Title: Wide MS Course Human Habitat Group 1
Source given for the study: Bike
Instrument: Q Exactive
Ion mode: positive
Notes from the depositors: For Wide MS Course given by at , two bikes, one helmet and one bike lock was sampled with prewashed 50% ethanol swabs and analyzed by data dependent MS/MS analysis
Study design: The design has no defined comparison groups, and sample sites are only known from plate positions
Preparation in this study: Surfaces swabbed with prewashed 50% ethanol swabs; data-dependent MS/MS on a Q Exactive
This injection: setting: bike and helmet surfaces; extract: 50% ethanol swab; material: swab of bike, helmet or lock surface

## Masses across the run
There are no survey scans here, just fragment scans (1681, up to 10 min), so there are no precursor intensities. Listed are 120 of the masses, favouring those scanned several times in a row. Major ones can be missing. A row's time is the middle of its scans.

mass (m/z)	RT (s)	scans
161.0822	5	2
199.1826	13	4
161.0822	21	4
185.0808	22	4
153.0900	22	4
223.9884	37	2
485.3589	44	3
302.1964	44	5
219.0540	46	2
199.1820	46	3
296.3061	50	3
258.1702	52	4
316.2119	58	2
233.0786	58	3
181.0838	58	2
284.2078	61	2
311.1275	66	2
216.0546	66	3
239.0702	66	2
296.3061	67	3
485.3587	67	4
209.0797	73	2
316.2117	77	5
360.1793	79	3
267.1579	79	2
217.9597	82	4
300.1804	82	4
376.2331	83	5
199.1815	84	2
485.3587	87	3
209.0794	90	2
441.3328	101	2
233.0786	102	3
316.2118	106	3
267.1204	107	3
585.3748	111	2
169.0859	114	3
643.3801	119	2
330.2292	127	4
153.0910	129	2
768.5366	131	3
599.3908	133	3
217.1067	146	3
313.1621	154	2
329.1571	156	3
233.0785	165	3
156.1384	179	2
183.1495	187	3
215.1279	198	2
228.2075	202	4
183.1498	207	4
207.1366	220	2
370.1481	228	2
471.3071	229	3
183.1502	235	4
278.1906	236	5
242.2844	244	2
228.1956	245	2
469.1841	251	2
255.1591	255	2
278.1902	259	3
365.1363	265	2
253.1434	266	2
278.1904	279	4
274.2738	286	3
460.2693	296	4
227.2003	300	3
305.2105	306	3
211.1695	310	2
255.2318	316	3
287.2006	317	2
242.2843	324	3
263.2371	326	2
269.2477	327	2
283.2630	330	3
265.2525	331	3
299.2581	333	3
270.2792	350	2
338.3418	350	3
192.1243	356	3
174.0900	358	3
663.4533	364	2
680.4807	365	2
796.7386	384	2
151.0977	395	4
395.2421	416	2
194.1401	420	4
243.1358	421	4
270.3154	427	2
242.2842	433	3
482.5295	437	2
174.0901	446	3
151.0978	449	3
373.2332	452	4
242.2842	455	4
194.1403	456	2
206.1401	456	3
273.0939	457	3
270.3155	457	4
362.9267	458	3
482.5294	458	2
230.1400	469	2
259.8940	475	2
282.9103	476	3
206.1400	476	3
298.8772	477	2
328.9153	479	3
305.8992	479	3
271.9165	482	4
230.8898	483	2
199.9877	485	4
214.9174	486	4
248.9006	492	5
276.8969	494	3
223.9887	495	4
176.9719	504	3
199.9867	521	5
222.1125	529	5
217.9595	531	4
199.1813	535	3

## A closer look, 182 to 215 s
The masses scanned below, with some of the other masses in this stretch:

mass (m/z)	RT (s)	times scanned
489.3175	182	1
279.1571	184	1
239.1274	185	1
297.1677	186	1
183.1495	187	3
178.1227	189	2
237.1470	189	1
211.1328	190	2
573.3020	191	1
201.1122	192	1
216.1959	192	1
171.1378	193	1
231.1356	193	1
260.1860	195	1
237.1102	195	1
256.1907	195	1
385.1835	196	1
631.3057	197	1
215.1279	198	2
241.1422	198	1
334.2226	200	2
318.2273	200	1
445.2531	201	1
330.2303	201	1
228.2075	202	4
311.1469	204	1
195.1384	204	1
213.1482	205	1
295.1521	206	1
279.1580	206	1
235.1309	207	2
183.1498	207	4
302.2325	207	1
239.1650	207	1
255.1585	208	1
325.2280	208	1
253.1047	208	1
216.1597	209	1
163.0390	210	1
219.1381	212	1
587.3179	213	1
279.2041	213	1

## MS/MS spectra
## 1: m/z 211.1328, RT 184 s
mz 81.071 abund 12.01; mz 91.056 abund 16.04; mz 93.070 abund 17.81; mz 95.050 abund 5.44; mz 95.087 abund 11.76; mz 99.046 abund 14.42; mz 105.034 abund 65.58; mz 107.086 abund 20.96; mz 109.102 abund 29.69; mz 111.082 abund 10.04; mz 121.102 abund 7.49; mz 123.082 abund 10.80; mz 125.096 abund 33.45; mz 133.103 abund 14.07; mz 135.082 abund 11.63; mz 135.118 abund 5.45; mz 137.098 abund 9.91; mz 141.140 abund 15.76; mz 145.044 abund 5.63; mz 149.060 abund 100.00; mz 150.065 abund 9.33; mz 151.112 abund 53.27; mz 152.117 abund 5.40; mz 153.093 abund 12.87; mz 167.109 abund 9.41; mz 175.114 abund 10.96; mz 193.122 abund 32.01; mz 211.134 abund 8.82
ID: Likely formula C12H18O3 ([M+H]+, ion C12H19O3+). Confidence 0.92.
Peak formulas, by exact mass: 93.070 C7H9+; 105.034 C7H5O+; 107.086 C8H11+; 109.102 C8H13+; 121.102 C9H13+ (C3H6O3 lost); 125.096 C8H13O+ (C4H6O2 lost); 135.118 C10H15+ (C2H4O3 lost); 149.060 C9H9O2+; 151.112 C10H15O+ (C2H4O2 lost); 193.122 C12H17O2+ (H2O lost); 211.134 C12H19O3+ precursor

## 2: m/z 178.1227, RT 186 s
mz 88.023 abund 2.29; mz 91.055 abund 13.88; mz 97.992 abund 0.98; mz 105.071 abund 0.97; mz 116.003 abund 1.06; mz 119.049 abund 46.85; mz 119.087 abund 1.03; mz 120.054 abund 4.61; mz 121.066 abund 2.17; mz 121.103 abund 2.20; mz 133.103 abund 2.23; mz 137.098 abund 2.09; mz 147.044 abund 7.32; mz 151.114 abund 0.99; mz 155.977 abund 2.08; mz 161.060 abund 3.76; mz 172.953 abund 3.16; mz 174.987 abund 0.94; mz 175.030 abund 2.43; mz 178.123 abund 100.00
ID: Composition C11H16NO+; not identified further. Confidence 1.00.
Peak formulas, by exact mass: 91.055 C7H7+ (C4H9NO lost); 119.049 C8H7O+ (C3H9N lost); 178.123 C11H16NO+ precursor

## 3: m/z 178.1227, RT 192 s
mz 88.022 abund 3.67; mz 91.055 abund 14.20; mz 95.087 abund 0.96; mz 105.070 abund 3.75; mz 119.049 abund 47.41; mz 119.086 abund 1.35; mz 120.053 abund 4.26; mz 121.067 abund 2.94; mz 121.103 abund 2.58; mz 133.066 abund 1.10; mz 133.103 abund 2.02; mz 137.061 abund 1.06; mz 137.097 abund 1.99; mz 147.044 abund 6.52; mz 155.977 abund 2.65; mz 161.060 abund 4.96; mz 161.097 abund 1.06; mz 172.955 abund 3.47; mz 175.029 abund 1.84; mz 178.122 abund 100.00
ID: Composition C11H16NO+; not identified further. Confidence 1.00.
Peak formulas, by exact mass: 91.055 C7H7+ (C4H9NO lost); 105.070 C8H9+ (C3H7NO lost); 119.049 C8H7O+ (C3H9N lost); 137.097 C9H13O+ (C2H3N lost); 178.122 C11H16NO+ precursor

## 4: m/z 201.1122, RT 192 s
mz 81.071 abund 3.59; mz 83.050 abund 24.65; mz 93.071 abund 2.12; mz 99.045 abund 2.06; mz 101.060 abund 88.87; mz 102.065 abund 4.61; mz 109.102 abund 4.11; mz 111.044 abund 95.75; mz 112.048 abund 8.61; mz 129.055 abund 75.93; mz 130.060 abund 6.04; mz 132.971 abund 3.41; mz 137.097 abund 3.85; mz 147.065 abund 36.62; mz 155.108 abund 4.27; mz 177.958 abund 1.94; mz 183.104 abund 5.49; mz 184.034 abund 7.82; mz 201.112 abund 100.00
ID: Composition C10H17O4+; not identified further. Confidence 1.00.
Peak formulas, by exact mass: 83.050 C5H7O+; 101.060 C5H9O2+; 109.102 C8H13+ (C2H4O4 lost); 111.044 C6H7O2+ (C4H10O2 lost); 129.055 C6H9O3+ (C4H8O lost); 137.097 C9H13O+ (CH2O2 + H2O lost); 147.065 C6H11O4+ (C4H6 lost); 201.112 C10H17O4+ precursor

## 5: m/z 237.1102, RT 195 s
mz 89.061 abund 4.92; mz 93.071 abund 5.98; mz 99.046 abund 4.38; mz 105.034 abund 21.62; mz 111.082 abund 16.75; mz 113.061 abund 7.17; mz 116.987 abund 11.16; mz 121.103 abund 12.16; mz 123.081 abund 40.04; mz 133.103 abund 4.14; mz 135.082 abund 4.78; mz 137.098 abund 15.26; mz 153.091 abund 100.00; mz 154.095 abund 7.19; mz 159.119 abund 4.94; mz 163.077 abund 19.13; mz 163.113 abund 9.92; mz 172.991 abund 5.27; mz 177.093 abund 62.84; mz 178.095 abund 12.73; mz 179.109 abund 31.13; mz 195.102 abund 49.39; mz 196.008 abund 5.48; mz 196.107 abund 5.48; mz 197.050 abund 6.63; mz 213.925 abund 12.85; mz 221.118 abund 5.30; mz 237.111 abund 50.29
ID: Composition C11H18NaO4+; not identified further. Another ion of the same compound would help confirm this. Confidence 0.95.
Peak formulas, by exact mass: 89.061 C4H9O2+; 93.071 C7H9+; 105.034 C7H5O+; 113.061 C6H9O2+; 123.081 C8H11O+; 135.082 C9H11O+; 153.091 C9H13O2+ (C2H5NaO2 lost); 195.102 C11H15O3+; 237.111 C11H18NaO4+ precursor

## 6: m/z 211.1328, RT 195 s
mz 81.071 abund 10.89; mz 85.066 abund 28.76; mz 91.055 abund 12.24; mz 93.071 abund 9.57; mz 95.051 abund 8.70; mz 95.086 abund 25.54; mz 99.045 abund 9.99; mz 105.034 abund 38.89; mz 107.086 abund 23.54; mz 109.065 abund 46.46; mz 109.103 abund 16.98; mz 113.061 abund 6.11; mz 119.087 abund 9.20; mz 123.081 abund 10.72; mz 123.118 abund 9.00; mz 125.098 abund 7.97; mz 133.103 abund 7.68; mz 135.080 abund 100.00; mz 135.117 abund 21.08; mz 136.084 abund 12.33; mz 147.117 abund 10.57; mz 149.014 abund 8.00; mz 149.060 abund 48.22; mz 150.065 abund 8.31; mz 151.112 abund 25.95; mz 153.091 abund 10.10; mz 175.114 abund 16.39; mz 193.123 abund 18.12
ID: Composition C12H19O3+; not identified further. Confidence 1.00.
Peak formulas, by exact mass: 91.055 C7H7+; 95.086 C7H11+; 99.045 C5H7O2+; 105.034 C7H5O+; 107.086 C8H11+; 109.065 C7H9O+; 123.081 C8H11O+ (C4H8O2 lost); 135.080 C9H11O+ (C3H8O2 lost); 135.117 C10H15+ (C2H4O3 lost); 147.117 C11H15+ (CH2O2 + H2O lost); 149.060 C9H9O2+; 151.112 C10H15O+ (C2H4O2 lost); 153.091 C9H13O2+ (C3H6O lost); 193.123 C12H17O2+ (H2O lost)

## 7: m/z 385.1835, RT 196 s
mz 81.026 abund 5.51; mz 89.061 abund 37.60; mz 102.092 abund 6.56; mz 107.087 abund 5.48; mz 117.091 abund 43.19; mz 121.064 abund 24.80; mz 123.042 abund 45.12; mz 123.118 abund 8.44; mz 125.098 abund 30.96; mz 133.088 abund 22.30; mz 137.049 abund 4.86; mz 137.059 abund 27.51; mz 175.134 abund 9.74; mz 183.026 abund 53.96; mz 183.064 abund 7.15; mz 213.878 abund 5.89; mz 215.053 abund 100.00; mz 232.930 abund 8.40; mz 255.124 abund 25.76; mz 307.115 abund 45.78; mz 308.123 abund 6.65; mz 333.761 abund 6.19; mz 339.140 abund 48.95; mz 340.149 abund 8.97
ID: Small ions: 117.091 C6H13O2+, 102.092 C5H12NO+. No formula scored well. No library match.

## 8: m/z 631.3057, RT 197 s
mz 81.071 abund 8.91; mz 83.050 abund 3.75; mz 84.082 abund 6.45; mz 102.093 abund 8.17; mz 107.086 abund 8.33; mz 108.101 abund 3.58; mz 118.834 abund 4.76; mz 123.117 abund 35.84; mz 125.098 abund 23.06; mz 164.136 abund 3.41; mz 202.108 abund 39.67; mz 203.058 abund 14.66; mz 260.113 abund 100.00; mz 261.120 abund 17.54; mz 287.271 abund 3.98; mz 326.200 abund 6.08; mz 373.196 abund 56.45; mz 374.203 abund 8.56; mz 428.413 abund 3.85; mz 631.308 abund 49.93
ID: Small ions: 123.117 C9H15+, 107.086 C8H11+, 84.082 C5H10N+. No formula scored well. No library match.

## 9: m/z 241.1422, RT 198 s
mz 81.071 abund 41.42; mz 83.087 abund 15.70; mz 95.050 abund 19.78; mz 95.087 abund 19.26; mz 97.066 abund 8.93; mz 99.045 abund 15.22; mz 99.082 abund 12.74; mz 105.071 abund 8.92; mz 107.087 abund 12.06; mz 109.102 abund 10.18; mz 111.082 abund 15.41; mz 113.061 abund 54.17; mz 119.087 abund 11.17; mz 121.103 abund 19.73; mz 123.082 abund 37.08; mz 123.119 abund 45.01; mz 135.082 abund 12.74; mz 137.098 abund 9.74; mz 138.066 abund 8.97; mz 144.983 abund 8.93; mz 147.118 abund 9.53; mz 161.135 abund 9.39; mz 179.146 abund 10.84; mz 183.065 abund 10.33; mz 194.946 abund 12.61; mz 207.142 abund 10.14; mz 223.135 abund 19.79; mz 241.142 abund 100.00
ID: Small ions: 138.066 C6H8N3O+, 109.102 C8H13+. No formula scored well. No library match.

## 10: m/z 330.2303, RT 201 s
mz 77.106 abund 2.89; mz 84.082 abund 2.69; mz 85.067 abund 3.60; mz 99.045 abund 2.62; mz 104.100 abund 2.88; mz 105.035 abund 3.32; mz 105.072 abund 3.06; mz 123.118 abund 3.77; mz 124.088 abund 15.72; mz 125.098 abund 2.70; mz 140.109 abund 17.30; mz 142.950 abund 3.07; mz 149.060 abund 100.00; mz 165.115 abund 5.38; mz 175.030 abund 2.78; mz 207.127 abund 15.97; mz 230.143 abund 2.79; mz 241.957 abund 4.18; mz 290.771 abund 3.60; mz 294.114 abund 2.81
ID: Candidate ion formulas, none certain: C16H33N3O2P+ 0.08. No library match.

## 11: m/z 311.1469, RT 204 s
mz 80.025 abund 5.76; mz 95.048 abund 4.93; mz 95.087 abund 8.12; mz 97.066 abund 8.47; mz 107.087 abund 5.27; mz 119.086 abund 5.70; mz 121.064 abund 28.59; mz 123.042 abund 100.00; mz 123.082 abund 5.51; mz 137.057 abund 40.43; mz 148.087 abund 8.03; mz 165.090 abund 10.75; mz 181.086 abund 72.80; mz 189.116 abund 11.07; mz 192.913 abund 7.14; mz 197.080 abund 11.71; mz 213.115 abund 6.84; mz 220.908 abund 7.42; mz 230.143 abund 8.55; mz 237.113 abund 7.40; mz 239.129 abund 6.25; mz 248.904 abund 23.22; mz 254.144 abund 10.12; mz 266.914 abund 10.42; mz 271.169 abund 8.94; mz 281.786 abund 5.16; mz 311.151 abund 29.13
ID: Ion formula probably C14H24NaO6+. Another ion of the same compound would help confirm this. Confidence 0.61.
Peak formulas, by exact mass: 95.048 C4H8NaO+; 97.066 C6H9O+; 107.087 C8H11+; 119.086 C9H11+; 121.064 C8H9O+; 123.042 C5H8NaO2+; 123.082 C8H11O+; 137.057 C6H10NaO2+; 165.090 C8H14NaO2+; 181.086 C10H13O3+; 197.080 C10H13O4+; 237.113 C13H17O4+; 239.129 C13H19O4+; 311.151 C14H24NaO6+ precursor

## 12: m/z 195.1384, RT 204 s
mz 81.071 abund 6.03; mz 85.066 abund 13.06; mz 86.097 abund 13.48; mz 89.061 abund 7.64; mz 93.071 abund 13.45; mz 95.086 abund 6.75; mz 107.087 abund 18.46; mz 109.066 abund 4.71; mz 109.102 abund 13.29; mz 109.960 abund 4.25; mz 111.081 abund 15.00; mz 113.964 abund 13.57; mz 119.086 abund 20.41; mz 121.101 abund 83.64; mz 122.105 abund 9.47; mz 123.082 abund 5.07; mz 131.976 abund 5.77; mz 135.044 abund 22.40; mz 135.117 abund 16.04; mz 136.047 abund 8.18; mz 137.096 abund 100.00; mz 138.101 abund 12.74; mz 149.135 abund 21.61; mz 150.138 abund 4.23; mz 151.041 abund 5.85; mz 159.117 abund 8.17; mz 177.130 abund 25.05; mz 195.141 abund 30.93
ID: Precursor loses CH2O2 to 149.135, C2H4O2 to 135.117. Small ions: 135.117 C10H15+, 121.101 C9H13+, 119.086 C9H11+, 111.081 C7H11O+, 109.102 C8H13+, 95.086 C7H11+, 86.097 C5H12N+. No formula scored well. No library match.

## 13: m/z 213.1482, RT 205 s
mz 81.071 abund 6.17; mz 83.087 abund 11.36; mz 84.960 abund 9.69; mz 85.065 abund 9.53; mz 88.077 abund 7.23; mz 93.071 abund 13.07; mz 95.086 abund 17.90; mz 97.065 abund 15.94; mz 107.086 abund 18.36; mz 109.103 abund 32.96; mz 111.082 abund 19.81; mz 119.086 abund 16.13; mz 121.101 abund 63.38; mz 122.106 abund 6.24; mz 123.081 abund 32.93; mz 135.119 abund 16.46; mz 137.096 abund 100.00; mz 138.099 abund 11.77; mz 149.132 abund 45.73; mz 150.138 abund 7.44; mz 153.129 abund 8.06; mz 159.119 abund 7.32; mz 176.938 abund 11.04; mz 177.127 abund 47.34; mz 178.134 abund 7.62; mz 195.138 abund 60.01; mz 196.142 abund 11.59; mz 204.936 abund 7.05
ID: Likely formula C12H20O3 ([M+H]+, ion C12H21O3+). Confidence 0.92.
Peak formulas, by exact mass: 85.065 C5H9O+; 95.086 C7H11+; 97.065 C6H9O+; 107.086 C8H11+; 119.086 C9H11+; 121.101 C9H13+ (C3H8O3 lost); 123.081 C8H11O+ (C4H10O2 lost); 137.096 C9H13O+ (C3H8O2 lost); 149.132 C11H17+ (CH2O2 + H2O lost); 177.127 C12H17O+ (2 H2O lost); 195.138 C12H19O2+ (H2O lost)

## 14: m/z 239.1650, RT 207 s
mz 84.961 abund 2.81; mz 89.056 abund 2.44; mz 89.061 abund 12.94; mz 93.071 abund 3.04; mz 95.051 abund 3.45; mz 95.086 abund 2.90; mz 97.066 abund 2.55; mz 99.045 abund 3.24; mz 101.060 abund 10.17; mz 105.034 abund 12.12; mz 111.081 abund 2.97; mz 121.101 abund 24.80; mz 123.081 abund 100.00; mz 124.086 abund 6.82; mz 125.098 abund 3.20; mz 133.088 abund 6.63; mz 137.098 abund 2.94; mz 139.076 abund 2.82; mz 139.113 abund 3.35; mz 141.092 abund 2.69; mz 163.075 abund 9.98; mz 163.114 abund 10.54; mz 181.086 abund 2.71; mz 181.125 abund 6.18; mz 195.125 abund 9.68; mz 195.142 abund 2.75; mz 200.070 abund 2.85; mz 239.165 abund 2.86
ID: Composition C14H23O3+; not identified further. Another ion of the same compound would help confirm this. Confidence 0.94.
Peak formulas, by exact mass: 101.060 C5H9O2+; 105.034 C7H5O+; 121.101 C9H13+; 123.081 C8H11O+; 239.165 C14H23O3+ precursor

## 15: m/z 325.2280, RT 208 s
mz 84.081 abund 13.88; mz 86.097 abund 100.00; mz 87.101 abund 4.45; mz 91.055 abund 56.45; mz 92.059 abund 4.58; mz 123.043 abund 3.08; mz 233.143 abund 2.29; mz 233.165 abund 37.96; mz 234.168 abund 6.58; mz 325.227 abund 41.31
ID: Denatonium, CC[N+](CC)(CC(=O)Nc1c(C)cccc1C)Cc1ccccc1; C21H29N2O, [M]+. No standard was run. Confidence 0.90. Class: Carboxylic acids and derivatives.
Candidates for C21H29N2O [M]+, with the chance of each: Denatonium, CC[N+](CC)(CC(=O)Nc1c(C)cccc1C)Cc1ccccc1: 90%; not listed: 10%
Peak formulas, by exact mass: 84.081 C5H10N+; 86.097 C5H12N+; 91.055 C7H7+ benzyl/tropylium; 233.165 C14H21N2O+ (C7H8 lost); 325.227 C21H29N2O+ precursor

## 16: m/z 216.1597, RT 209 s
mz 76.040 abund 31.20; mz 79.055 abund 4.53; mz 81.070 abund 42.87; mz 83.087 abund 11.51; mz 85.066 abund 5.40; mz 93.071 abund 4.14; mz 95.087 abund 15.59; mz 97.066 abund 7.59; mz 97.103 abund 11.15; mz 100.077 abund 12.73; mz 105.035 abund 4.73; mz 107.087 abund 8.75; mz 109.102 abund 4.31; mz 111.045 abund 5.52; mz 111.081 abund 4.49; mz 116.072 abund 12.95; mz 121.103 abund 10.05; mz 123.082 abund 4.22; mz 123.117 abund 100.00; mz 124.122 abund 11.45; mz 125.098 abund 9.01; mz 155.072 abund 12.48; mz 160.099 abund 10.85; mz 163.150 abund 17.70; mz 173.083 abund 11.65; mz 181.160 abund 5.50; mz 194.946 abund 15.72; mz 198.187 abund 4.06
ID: Likely formula C11H21NO3 ([M+H]+, ion C11H22NO3+). Confidence 0.93. Class: Carboxylic acids and derivatives.
Peak formulas, by exact mass: 76.040 C2H6NO2+; 79.055 C6H7+; 81.070 C6H9+; 93.071 C7H9+; 97.066 C6H9O+; 109.102 C8H13+; 111.045 C6H7O2+; 111.081 C7H11O+; 123.082 C8H11O+; 123.117 C9H15+ (C2H7NO3 lost)

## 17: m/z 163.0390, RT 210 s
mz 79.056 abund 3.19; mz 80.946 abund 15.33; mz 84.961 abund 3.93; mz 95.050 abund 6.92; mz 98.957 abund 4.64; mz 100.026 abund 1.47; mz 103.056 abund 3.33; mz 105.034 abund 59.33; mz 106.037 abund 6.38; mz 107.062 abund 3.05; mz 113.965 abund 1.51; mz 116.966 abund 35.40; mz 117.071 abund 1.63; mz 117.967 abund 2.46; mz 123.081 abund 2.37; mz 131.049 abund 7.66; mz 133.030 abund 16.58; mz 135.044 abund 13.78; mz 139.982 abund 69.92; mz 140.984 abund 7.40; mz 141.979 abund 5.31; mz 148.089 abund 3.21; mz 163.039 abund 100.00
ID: Ion formula probably C9H7O3+.

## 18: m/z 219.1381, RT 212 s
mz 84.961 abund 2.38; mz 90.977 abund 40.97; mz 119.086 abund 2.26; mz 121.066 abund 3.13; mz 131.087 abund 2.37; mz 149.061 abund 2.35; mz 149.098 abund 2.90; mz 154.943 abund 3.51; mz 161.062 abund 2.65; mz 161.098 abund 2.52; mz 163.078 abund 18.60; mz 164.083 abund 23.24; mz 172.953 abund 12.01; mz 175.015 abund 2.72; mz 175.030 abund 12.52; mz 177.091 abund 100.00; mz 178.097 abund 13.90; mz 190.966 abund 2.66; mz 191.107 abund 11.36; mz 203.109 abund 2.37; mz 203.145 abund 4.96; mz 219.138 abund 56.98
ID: Composition C14H19O2+; not identified further. Another ion of the same compound would help confirm this. Confidence 0.92.
Peak formulas, by exact mass: 164.083 C10H12O2+•; 177.091 C11H13O2+ (C3H6 lost); 191.107 C12H15O2+ (C2H4 lost); 219.138 C14H19O2+ precursor

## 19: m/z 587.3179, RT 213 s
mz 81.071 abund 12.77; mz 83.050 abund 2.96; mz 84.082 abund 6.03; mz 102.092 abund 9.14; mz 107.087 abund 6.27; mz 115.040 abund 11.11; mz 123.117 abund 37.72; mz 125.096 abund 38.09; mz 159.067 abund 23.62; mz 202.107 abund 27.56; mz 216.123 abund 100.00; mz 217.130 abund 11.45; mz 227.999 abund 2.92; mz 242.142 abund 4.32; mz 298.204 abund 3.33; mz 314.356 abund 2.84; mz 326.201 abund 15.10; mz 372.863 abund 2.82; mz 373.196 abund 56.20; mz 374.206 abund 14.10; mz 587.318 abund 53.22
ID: Small ions: 125.096 C8H13O+, 123.117 C9H15+. No formula scored well. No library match.

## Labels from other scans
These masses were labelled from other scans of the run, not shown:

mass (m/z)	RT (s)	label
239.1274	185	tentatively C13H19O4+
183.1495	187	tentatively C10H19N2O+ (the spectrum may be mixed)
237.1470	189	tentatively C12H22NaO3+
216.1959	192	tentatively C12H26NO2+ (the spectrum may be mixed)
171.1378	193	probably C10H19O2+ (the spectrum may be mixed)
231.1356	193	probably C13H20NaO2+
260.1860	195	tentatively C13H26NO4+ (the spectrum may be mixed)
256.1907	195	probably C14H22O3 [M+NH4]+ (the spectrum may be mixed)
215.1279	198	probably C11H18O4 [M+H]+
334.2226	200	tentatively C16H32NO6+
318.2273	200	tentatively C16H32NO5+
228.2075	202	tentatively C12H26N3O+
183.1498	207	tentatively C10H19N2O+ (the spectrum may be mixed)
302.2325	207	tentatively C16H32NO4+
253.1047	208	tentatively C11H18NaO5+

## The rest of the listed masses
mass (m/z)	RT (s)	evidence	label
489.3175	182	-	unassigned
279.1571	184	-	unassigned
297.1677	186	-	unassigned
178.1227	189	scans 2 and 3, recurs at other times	C11H16NO+ (perhaps background, or a peak's tail)
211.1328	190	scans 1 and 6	probably C12H18O3 [M+H]+
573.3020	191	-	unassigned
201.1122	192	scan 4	C10H17O4+
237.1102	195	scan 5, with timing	probably [M+Na]+ of the molecule that gives 215.1279 (C11H18O4)
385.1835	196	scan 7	unassigned
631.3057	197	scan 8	unassigned
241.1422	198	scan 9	unassigned
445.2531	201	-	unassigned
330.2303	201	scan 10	unassigned
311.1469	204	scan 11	tentatively C14H24NaO6+
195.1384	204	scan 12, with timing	probably [M+H-H2O]+ of the molecule that gives 213.1482 (C12H20O3)
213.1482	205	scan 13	probably C12H20O3 [M+H]+
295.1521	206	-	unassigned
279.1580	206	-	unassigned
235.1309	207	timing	probably [M+Na]+ of the molecule that gives 213.1482 (C12H20O3)
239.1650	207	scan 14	probably C14H23O3+
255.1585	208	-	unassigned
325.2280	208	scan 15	Denatonium, C21H29N2O [M]+, usually a lab contaminant
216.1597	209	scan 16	probably C11H21NO3 [M+H]+
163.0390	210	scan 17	tentatively C9H7O3+
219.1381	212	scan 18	probably C14H19O2+
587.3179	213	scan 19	unassigned
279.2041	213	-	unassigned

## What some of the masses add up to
- At 198 s, 2 masses probably come from one molecule, C11H18O4: 215.1279 [M+H]+ and 237.1102 [M+Na]+.
- At 205 s, 3 masses probably come from one molecule, C12H20O3: 213.1482 [M+H]+, 235.1309 [M+Na]+ and 195.1384 [M+H-H2O]+.